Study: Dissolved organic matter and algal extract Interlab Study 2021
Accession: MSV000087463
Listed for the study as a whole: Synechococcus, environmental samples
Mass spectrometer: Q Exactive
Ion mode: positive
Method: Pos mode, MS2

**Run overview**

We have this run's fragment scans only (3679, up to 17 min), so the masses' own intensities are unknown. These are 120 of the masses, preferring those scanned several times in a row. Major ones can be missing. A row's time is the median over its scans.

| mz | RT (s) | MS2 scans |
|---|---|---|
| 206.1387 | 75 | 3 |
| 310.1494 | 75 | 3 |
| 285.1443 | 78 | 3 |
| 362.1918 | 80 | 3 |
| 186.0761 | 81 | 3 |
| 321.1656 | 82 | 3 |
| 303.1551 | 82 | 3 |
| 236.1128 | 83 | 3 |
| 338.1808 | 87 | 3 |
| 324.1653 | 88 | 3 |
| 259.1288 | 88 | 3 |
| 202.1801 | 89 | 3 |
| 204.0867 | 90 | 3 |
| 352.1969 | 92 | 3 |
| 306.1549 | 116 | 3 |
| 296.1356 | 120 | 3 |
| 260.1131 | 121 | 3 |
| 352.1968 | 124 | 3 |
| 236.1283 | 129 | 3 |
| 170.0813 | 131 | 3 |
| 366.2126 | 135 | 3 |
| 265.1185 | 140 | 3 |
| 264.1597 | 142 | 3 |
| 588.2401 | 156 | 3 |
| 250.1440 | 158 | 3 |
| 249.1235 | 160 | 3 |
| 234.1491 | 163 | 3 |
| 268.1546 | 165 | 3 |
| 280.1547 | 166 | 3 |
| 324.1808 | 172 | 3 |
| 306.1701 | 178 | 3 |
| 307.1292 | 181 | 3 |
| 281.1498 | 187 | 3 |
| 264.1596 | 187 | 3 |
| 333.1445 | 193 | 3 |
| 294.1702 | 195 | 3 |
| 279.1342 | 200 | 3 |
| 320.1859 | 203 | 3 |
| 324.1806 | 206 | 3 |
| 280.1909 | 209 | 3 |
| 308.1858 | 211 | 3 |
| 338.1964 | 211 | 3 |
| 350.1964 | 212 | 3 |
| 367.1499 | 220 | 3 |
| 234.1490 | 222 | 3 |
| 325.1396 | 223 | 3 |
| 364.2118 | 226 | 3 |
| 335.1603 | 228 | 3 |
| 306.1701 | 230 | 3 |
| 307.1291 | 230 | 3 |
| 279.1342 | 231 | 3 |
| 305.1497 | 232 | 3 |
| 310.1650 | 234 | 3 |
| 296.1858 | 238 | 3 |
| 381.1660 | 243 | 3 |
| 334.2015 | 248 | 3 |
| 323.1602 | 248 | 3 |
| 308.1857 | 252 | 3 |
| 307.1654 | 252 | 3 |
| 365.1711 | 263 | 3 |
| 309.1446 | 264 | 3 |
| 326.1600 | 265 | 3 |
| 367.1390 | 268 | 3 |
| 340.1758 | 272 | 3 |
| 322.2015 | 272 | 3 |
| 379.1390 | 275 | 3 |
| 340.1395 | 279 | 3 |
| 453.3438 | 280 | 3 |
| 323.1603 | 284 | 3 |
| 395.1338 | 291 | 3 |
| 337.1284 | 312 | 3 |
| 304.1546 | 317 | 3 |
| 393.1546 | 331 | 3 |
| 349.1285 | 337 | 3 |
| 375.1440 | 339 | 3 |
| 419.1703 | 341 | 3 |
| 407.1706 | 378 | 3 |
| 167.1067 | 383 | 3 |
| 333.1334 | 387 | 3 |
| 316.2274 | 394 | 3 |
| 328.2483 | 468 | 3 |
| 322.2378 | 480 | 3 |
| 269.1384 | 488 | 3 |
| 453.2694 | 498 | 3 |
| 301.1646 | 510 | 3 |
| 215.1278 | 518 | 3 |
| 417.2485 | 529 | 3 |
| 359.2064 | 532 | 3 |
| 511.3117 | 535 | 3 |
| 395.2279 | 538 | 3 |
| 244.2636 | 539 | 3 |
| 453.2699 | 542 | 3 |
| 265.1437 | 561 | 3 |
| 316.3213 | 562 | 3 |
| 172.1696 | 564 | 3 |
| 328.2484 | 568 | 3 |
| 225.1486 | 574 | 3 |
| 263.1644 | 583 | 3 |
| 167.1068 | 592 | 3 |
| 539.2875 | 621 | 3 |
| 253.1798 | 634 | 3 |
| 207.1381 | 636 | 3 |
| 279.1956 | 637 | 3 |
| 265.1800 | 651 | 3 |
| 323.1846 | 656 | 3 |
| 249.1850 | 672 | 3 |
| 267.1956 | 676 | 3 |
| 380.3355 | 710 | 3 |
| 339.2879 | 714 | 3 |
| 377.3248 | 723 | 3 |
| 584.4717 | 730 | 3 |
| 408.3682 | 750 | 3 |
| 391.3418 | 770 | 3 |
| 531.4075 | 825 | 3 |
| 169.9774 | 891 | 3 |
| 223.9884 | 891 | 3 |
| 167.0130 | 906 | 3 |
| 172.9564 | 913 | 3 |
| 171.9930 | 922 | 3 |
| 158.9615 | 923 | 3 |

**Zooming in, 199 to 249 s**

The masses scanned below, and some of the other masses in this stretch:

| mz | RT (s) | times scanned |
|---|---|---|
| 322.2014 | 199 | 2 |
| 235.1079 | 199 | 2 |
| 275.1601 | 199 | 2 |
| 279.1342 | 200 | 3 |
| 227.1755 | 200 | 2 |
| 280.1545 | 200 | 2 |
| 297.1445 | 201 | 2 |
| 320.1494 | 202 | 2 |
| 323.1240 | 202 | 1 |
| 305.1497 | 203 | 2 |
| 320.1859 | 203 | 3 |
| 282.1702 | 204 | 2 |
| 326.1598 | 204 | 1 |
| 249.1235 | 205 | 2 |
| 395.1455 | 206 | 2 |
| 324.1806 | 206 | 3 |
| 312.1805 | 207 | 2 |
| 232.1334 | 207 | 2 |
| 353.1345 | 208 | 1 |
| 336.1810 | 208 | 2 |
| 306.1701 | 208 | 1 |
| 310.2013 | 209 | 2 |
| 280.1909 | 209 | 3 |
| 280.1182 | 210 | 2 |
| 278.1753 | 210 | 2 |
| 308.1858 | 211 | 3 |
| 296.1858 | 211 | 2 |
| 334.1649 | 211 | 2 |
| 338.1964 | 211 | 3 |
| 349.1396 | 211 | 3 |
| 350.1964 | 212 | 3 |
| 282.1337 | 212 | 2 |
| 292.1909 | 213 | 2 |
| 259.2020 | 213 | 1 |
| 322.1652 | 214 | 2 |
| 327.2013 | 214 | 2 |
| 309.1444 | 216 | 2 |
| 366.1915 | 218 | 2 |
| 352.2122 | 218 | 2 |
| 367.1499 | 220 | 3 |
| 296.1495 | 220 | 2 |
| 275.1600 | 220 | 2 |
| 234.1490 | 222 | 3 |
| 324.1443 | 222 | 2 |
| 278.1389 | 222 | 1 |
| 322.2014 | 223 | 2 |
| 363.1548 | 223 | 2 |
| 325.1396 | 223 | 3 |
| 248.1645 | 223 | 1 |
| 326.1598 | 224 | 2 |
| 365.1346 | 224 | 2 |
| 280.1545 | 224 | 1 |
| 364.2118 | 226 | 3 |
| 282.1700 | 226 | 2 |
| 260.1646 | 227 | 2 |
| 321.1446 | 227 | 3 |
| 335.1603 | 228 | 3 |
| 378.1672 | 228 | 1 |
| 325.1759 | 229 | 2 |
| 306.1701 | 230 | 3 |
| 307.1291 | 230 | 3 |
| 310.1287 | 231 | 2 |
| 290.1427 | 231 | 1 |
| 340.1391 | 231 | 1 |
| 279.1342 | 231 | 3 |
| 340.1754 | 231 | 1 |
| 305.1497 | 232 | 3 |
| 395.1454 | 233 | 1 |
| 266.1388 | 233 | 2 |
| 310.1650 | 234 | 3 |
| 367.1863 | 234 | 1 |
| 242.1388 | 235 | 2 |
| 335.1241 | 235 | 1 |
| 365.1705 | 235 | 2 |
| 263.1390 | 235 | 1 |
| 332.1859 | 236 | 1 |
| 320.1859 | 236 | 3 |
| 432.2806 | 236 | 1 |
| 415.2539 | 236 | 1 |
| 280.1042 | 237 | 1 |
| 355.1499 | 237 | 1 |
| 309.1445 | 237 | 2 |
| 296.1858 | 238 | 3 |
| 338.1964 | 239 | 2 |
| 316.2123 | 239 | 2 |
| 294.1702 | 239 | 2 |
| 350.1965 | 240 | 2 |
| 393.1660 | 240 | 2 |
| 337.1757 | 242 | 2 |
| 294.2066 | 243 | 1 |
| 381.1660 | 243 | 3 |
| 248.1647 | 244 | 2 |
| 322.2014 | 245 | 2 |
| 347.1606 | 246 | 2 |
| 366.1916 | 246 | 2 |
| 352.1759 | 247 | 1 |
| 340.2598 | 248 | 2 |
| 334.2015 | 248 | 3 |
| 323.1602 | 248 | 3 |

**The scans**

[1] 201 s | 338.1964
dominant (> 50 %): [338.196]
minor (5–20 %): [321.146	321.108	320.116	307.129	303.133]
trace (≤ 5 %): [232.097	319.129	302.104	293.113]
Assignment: Ion formula probably C18H28NO5+. This ion alone may not settle the call.

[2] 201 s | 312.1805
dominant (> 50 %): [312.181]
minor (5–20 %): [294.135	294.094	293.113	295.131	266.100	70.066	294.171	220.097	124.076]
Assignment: Ion formula probably C16H26NO5+. This ion alone may not settle the call.

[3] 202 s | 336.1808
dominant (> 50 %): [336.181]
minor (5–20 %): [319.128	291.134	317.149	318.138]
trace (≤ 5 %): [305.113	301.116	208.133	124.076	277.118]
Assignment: Fragments with one fitting formula: 124.076 C7H10NO+.

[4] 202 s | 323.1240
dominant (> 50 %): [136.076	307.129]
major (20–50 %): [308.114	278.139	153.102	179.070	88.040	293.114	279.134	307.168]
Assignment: Ion formula probably C15H19N2O6+. Estimated probability 0.57.
Peak assignments:
- 293.114 C14H17N2O5+
- 279.134 C14H19N2O4+
- 179.070 C10H11O3+
- 153.102 C8H13N2O+
- 136.076 C8H10NO+
- 88.040 C3H6NO2+

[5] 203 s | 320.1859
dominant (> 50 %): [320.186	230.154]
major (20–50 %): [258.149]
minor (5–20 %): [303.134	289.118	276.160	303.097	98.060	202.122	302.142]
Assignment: Ion formula probably C18H26NO4+. Estimated probability 0.75.
Peak assignments:
- 320.186 C18H26NO4+ (precursor)
- 276.160 C16H22NO3+
- 258.149 C16H20NO2+
- 230.154 C15H20NO+
- 98.060 C5H8NO+

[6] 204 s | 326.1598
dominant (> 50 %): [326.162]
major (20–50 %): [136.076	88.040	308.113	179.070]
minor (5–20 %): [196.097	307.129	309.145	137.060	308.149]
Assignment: Ion formula probably C16H24NO6+. Estimated probability 0.88.
Peak assignments:
- 326.162 C16H24NO6+ (precursor)
- 308.149 C16H22NO5+
- 196.097 C10H14NO3+
- 179.070 C10H11O3+
- 137.060 C8H9O2+
- 136.076 C8H10NO+
- 88.040 C3H6NO2+

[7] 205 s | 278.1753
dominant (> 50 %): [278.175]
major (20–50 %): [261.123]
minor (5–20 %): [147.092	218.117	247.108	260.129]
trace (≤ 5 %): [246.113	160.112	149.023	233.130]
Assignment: Likely formula C16H23NO3 ([M+H]+, ion C16H24NO3+).

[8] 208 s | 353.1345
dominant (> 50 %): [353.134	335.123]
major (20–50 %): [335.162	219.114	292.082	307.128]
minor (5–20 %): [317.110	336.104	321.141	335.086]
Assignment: Ion formula probably C16H21N2O7+.

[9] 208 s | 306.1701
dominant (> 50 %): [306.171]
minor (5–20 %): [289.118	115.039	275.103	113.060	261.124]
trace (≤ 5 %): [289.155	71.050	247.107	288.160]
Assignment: Ion formula probably C17H24NO4+. This scan alone may not settle the call. Estimated probability 0.81.
Peak assignments:
- 306.171 C17H24NO4+ (precursor)
- 288.160 C17H22NO3+
- 115.039 C5H7O3+
- 113.060 C6H9O2+
- 71.050 C4H7O+

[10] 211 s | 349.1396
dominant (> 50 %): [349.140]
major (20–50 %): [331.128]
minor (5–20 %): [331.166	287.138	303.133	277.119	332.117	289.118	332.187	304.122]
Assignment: The ion is C17H21N2O6+. This scan alone may not settle the call. Estimated probability 0.96.
Peak assignments:
- 349.140 C17H21N2O6+ (precursor)
- 277.119 C14H17N2O4+

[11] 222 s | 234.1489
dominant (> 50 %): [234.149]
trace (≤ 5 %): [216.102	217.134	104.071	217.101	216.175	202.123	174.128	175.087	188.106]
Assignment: Ion formula probably C14H20NO2+.

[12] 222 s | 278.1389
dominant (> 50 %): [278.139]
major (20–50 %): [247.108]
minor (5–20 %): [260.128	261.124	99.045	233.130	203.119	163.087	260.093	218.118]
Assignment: Likely formula C15H19NO4 ([M+H]+, ion C15H20NO4+).

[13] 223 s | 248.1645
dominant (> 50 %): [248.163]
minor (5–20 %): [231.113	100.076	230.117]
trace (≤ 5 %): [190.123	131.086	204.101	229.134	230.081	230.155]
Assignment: Mass differences fit H2O to 230.155. Fragments with one fitting formula: 131.086 C10H11+, 100.076 C5H10NO+.

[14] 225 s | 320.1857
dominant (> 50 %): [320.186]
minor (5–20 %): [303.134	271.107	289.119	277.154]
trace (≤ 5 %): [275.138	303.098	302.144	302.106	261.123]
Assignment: The ion is C18H26NO4+. This ion alone may not settle the call.

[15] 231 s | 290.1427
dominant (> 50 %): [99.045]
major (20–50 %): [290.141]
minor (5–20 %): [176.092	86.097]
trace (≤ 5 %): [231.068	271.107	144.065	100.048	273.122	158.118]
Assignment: Candidate ion formulas, none certain: C13H24NO4S+, score 0.59. The first would be C13H23NO4S as [M+H]+. Under C13H24NO4S+: peaks explained: 231.068 C10H15O4S+, 176.092 C7H14NO4+, 99.045 C5H7O2+, 86.097 C5H12N+.

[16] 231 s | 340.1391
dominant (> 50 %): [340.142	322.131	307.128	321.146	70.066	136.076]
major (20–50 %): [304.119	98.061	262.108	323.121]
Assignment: Likely formula C16H21NO7 ([M+H]+, ion C16H22NO7+). Estimated probability 0.84.
Peak assignments:
- 340.142 C16H22NO7+ (precursor)
- 304.119 C16H18NO5+
- 262.108 C14H16NO4+
- 136.076 C8H10NO+
- 98.061 C5H8NO+
- 70.066 C4H8N+

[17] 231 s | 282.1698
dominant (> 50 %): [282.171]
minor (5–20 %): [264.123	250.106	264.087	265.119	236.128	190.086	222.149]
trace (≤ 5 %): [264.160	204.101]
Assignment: Likely formula C15H23NO4 ([M+H]+, ion C15H24NO4+).

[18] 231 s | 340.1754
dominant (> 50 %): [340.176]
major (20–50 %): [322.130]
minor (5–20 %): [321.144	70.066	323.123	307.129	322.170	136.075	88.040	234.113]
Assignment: Fragments with one fitting formula: 88.040 C3H6NO2+, 70.066 C4H8N+. Commonly read as 70.066 (proline immonium), though other structures fit.

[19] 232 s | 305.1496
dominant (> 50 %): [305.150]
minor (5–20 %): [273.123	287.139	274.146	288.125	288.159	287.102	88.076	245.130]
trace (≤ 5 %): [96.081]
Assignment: Likely formula C16H20N2O4 ([M+H]+, ion C16H21N2O4+). Estimated probability 0.82.
Peak assignments:
- 305.150 C16H21N2O4+ (precursor)
- 288.125 C16H18NO4+
- 287.139 C16H19N2O3+
- 245.130 C14H17N2O2+
- 96.081 C6H10N+
- 88.076 C4H10NO+

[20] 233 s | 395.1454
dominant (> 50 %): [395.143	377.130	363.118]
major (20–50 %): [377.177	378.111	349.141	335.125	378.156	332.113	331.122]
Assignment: Ion formula probably C19H19N6O4+. This scan alone may not settle the call. Estimated probability 0.68.
Peak assignments:
- 395.143 C19H19N6O4+ (precursor)
- 349.141 C18H17N6O2+
- 335.125 C17H15N6O2+

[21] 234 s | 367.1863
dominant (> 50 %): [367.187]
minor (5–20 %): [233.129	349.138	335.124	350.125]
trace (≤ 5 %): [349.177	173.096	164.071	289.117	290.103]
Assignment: Ion formula probably C18H27N2O6+. The call may need more than this one scan. Estimated probability 0.56.
Peak assignments:
- 367.187 C18H27N2O6+ (precursor)
- 349.177 C18H25N2O5+
- 290.103 C15H16NO5+
- 233.129 C13H17N2O2+
- 173.096 C12H13O+
- 164.071 C9H10NO2+

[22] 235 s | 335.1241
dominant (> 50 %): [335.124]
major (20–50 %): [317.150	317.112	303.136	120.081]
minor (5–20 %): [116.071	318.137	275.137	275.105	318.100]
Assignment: Ion formula probably C16H19N2O6+. May be an in-source fragment. Estimated probability 0.85.
Peak assignments:
- 335.124 C16H19N2O6+ (precursor)
- 120.081 C8H10N+
- 116.071 C5H10NO2+

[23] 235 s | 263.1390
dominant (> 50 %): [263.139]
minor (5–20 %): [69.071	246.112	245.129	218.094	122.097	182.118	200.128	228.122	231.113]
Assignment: Ion formula probably C14H19N2O3+. Estimated probability 0.84.
Peak assignments:
- 263.139 C14H19N2O3+ (precursor)
- 245.129 C14H17N2O2+
- 231.113 C13H15N2O2+
- 218.094 C13H14O3+•
- 182.118 C10H16NO2+
- 122.097 C8H12N+
- 69.071 C5H9+

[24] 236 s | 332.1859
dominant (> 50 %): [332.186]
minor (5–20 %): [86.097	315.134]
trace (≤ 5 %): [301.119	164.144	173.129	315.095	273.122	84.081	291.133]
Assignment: Ion formula probably C19H26NO4+. Estimated probability 0.84.
Peak assignments:
- 332.186 C19H26NO4+ (precursor)
- 164.144 C11H18N+
- 86.097 C5H12N+
- 84.081 C5H10N+

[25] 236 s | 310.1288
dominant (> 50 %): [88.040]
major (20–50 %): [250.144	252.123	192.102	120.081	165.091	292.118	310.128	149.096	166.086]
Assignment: The ion is C15H20NO6+. Estimated probability 1.00.
Peak assignments:
- 310.128 C15H20NO6+ (precursor)
- 292.118 C15H18NO5+
- 252.123 C13H18NO4+
- 192.102 C11H14NO2+
- 166.086 C9H12NO2+
- 165.091 C10H13O2+
- 149.096 C10H13O+
- 120.081 C8H10N+
- 88.040 C3H6NO2+

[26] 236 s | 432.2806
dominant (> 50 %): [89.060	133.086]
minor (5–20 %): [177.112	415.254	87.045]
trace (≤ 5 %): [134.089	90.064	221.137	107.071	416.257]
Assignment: [M+NH4]+ of C18H38O10, probably Nonaethylene glycol, OCCOCCOCCOCCOCCOCCOCCOCCOCCO. Estimated probability 0.88.
Peak assignments:
- 415.254 C18H39O10+
- 177.112 C8H17O4+ (piece *CCOCCOCCOCCO)
- 89.060 C4H9O2+ (piece *CCOCCO)
- 87.045 C4H7O2+
Possible structures for C18H38O10 [M+NH4]+ (probability):
- Nonaethylene glycol, OCCOCCOCCOCCOCCOCCOCCOCCOCCO 88%
- not listed 12%

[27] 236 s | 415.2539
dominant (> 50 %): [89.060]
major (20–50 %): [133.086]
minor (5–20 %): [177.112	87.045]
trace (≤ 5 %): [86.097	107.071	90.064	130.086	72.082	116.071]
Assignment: Comes out with scan 26, and together they fit one molecule, C18H38O10, as [M+NH4]+ there and [M+H]+ here. [M+H]+ of C18H38O10, probably Nonaethylene glycol, OCCOCCOCCOCCOCCOCCOCCOCCOCCO. Estimated probability 0.89.
Peak assignments:
- 177.112 C8H17O4+ (piece *CCOCCOCCOCCO)
- 89.060 C4H9O2+ (piece *CCOCCO)
- 87.045 C4H7O2+
Possible structures for C18H38O10 [M+H]+ (probability):
- Nonaethylene glycol, OCCOCCOCCOCCOCCOCCOCCOCCOCCO 89%
- not listed 11%

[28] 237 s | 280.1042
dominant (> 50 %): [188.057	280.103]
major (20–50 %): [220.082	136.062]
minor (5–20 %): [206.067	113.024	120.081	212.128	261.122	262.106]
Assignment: Fragments with one fitting formula: 120.081 C8H10N+, 113.024 C5H5O3+.

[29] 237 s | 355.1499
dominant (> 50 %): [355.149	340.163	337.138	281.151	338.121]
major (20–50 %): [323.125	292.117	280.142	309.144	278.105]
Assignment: Ion formula probably C16H23N2O7+. Estimated probability 0.84.
Peak assignments:
- 355.149 C16H23N2O7+ (precursor)
- 323.125 C15H19N2O6+
- 281.151 C14H21N2O4+
- 280.142 C14H20N2O4+•

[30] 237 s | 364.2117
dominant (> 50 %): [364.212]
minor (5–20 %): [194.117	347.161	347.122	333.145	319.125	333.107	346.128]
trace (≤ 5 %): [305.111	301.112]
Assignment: Ion formula probably C20H30NO5+. This scan alone may not settle the call.

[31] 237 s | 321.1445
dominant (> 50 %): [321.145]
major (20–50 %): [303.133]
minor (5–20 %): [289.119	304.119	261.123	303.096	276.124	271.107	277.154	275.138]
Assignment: The ion is C16H21N2O5+. Estimated probability 0.98.
Peak assignments:
- 321.145 C16H21N2O5+ (precursor)
- 304.119 C16H18NO5+
- 289.119 C15H17N2O4+
- 276.124 C15H18NO4+
- 271.107 C15H15N2O3+
Possible structures for C16H22N2O6 [M+H-H2O]+ (probability):
- Pyriferine b, C=C1CCC(OC)C(=O)C1=C(O)C1(C)NC(=O)CCC(N)C(=O)O1 12%
- not listed 88%

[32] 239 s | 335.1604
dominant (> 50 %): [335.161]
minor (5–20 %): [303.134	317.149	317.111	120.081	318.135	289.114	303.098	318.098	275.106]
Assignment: The ion is C17H23N2O5+. Estimated probability 0.98.
Peak assignments:
- 335.161 C17H23N2O5+ (precursor)
- 318.135 C17H20NO5+
- 303.134 C16H19N2O4+
- 120.081 C8H10N+

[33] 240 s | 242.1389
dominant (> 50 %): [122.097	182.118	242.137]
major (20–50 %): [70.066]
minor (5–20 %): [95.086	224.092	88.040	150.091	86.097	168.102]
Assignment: Mass differences fit C2H4O2 to 182.118. Candidate ion formulas, none certain: C12H20NO4+, score 0.78. Under C12H20NO4+: assigned product ions: 182.118 C10H16NO2+, 168.102 C9H14NO2+, 150.091 C9H12NO+, 122.097 C8H12N+, 95.086 C7H11+, 88.040 C3H6NO2+, 86.097 C5H12N+, 70.066 C4H8N+.

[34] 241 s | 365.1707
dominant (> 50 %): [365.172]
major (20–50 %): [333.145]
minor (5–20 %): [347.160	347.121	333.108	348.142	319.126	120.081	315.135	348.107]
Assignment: The ion is C18H25N2O6+. Estimated probability 0.96.
Peak assignments:
- 365.172 C18H25N2O6+ (precursor)
- 347.160 C18H23N2O5+
- 333.145 C17H21N2O5+
- 315.135 C17H19N2O4+
- 120.081 C8H10N+
Possible structures for C18H24N2O6 [M+H]+ (probability):
- COCCN1C(=O)C(c2ccc(OC)c(OC)c2)=C(N(C)CCO)C1=O 13%
- not listed 87%

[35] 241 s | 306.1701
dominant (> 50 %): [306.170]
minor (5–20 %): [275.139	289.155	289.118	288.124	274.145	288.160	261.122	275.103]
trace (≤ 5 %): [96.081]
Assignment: The ion is C17H24NO4+. This scan alone may not settle the call.

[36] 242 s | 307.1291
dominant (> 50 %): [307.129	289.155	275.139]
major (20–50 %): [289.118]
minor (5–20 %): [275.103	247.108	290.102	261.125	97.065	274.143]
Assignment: The ion is C15H19N2O5+. This scan alone may not settle the call. Estimated probability 0.91.
Peak assignments:
- 307.129 C15H19N2O5+ (precursor)
- 290.102 C15H16NO5+
- 275.103 C14H15N2O4+
- 261.125 C14H17N2O3+
- 247.108 C13H15N2O3+
- 97.065 C6H9O+

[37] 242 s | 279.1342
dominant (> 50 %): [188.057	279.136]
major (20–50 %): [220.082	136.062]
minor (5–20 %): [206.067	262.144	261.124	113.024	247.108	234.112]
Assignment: Ion formula probably C14H19N2O4+. This scan alone may not settle the call.

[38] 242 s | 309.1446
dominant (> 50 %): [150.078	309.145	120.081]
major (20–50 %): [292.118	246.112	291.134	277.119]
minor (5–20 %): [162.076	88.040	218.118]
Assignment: Likely formula C15H20N2O5 ([M+H]+, ion C15H21N2O5+). This scan alone may not settle the call. Estimated probability 0.76.
Peak assignments:
- 309.145 C15H21N2O5+ (precursor)
- 292.118 C15H18NO5+
- 291.134 C15H19N2O4+
- 277.119 C14H17N2O4+
- 246.112 C14H16NO3+
- 218.118 C13H16NO2+
- 162.076 C6H12NO4+
- 150.078 C5H12NO4+
- 120.081 C8H10N+
- 88.040 C3H6NO2+
Possible structures for C15H20N2O5 [M+H]+ (probability):
- COC(=O)C(Cc1ccccc1)NC(=O)CCC(N)C(=O)O (in silico) 11%
- COC(=O)C(Cc1ccccc1)NC(CCC(N)=O)C(=O)O (in silico) 3%
- not listed 86%

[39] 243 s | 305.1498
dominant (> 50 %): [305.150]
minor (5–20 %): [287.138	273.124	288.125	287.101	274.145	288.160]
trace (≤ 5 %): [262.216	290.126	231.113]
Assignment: Likely formula C16H20N2O4 ([M+H]+, ion C16H21N2O4+). Estimated probability 0.76.
Peak assignments:
- 305.150 C16H21N2O4+ (precursor)
- 288.125 C16H18NO4+
- 273.124 C15H17N2O3+
- 231.113 C13H15N2O2+

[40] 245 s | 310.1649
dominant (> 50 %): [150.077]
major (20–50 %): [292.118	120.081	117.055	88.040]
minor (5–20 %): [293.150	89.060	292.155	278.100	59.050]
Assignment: Ion formula probably C16H24NO5+. This ion alone may not settle the call. Estimated probability 0.73.
Peak assignments:
- 292.155 C16H22NO4+
- 150.077 C5H12NO4+
- 120.081 C8H10N+
- 117.055 C5H9O3+
- 89.060 C4H9O2+
- 88.040 C3H6NO2+
- 59.050 C3H7O+

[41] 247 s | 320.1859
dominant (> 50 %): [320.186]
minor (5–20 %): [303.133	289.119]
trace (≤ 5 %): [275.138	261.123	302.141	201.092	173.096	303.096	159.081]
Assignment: Ion formula probably C18H26NO4+. This scan alone may not settle the call. Estimated probability 0.80.
Peak assignments:
- 320.186 C18H26NO4+ (precursor)
- 201.092 C13H13O2+
- 173.096 C12H13O+
- 159.081 C11H11O+

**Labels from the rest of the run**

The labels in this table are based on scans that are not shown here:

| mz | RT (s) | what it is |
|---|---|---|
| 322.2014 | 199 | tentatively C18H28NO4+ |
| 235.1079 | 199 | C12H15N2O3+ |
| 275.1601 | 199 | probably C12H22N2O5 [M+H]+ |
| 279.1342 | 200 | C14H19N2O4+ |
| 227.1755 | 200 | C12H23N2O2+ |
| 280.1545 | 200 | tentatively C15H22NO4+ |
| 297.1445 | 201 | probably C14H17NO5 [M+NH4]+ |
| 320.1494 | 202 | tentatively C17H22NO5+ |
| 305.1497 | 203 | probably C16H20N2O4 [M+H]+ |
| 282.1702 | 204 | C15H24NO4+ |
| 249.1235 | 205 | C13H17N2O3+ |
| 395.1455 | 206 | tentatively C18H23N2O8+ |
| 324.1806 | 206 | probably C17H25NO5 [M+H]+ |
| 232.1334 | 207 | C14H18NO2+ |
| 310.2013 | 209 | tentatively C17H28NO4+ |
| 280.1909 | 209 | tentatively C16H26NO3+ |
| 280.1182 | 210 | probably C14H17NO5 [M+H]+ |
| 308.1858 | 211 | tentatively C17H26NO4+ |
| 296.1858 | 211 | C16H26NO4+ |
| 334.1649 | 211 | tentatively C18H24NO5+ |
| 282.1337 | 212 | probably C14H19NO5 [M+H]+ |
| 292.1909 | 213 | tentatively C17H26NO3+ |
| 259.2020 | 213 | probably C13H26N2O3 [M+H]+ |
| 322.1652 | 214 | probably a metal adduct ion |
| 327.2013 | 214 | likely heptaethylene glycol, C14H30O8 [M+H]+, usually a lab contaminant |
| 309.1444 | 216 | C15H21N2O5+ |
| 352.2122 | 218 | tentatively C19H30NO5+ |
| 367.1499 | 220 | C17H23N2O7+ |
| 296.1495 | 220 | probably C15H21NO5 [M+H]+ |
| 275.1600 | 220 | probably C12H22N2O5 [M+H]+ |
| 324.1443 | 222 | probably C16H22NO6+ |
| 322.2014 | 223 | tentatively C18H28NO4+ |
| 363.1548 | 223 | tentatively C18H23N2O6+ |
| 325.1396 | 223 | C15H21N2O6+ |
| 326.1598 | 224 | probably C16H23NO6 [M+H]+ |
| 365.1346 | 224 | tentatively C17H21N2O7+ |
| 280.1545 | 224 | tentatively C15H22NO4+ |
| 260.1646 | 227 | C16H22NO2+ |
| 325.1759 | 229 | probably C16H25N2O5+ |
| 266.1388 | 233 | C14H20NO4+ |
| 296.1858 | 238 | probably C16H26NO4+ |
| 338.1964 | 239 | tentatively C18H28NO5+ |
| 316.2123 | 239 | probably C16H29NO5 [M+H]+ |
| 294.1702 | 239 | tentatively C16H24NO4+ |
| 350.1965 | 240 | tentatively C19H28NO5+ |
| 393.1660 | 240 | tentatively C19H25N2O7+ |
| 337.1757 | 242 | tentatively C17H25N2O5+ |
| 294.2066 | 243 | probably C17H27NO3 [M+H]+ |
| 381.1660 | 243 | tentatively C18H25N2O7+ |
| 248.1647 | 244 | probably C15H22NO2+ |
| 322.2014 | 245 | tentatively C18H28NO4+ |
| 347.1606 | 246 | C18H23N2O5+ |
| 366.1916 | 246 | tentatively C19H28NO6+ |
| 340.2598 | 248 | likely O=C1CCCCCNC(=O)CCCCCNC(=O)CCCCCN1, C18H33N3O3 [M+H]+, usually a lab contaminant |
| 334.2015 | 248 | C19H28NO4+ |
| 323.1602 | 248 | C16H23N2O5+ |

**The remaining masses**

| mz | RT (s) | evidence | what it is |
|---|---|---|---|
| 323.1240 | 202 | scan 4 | tentatively C15H19N2O6+ |
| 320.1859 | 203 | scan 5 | tentatively C18H26NO4+ |
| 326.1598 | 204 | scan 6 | tentatively C16H24NO6+ |
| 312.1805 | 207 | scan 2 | tentatively C16H26NO5+ |
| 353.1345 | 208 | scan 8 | tentatively C16H21N2O7+ |
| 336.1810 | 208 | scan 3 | unlabelled |
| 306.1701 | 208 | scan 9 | tentatively C17H24NO4+ |
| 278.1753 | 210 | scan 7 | probably C16H23NO3 [M+H]+ |
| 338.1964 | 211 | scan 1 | tentatively C18H28NO5+ |
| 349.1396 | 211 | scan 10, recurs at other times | probably C17H21N2O6+ (perhaps background, or a peak's tail) |
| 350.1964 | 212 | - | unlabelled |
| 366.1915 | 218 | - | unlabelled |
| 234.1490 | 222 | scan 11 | tentatively C14H20NO2+ |
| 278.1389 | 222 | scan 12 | probably C15H19NO4 [M+H]+ |
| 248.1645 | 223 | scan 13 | unlabelled |
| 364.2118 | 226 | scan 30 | tentatively C20H30NO5+ |
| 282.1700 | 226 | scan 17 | probably C15H23NO4 [M+H]+ |
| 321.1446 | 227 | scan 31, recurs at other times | C16H21N2O5+ (perhaps background, or a peak's tail) |
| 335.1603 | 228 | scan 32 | C17H23N2O5+ |
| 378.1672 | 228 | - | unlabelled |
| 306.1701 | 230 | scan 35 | probably C17H24NO4+ |
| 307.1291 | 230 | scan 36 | probably C15H19N2O5+ |
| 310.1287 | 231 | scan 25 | C15H20NO6+ |
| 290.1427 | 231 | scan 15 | unlabelled |
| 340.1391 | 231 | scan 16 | probably C16H21NO7 [M+H]+ |
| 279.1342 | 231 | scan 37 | tentatively C14H19N2O4+ |
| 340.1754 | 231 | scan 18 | unlabelled |
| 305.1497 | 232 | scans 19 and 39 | probably C16H20N2O4 [M+H]+ |
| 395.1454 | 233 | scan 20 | tentatively C19H19N6O4+ |
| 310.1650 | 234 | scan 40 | tentatively C16H24NO5+ |
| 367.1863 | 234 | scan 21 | tentatively C18H27N2O6+ |
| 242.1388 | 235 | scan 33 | unlabelled |
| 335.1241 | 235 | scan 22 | tentatively C16H19N2O6+ |
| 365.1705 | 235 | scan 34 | C18H25N2O6+ |
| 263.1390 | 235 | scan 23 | tentatively C14H19N2O3+ |
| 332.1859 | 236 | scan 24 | tentatively C19H26NO4+ |
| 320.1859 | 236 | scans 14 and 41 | probably C18H26NO4+ |
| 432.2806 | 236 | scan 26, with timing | probably [M+NH4]+ of the molecule that gives 415.2539 (likely Nonaethylene glycol), usually a lab contaminant |
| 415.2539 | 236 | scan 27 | likely Nonaethylene glycol, C18H38O10 [M+H]+, usually a lab contaminant |
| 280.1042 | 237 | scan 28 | unlabelled |
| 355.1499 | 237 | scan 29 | tentatively C16H23N2O7+ |
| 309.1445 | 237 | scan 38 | probably C15H20N2O5 [M+H]+ |
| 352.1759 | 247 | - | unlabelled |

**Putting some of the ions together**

- At 236 s, 2 masses probably come from one molecule, likely Nonaethylene glycol (C18H38O10), usually a lab contaminant: 415.2539 [M+H]+ and 432.2806 [M+NH4]+.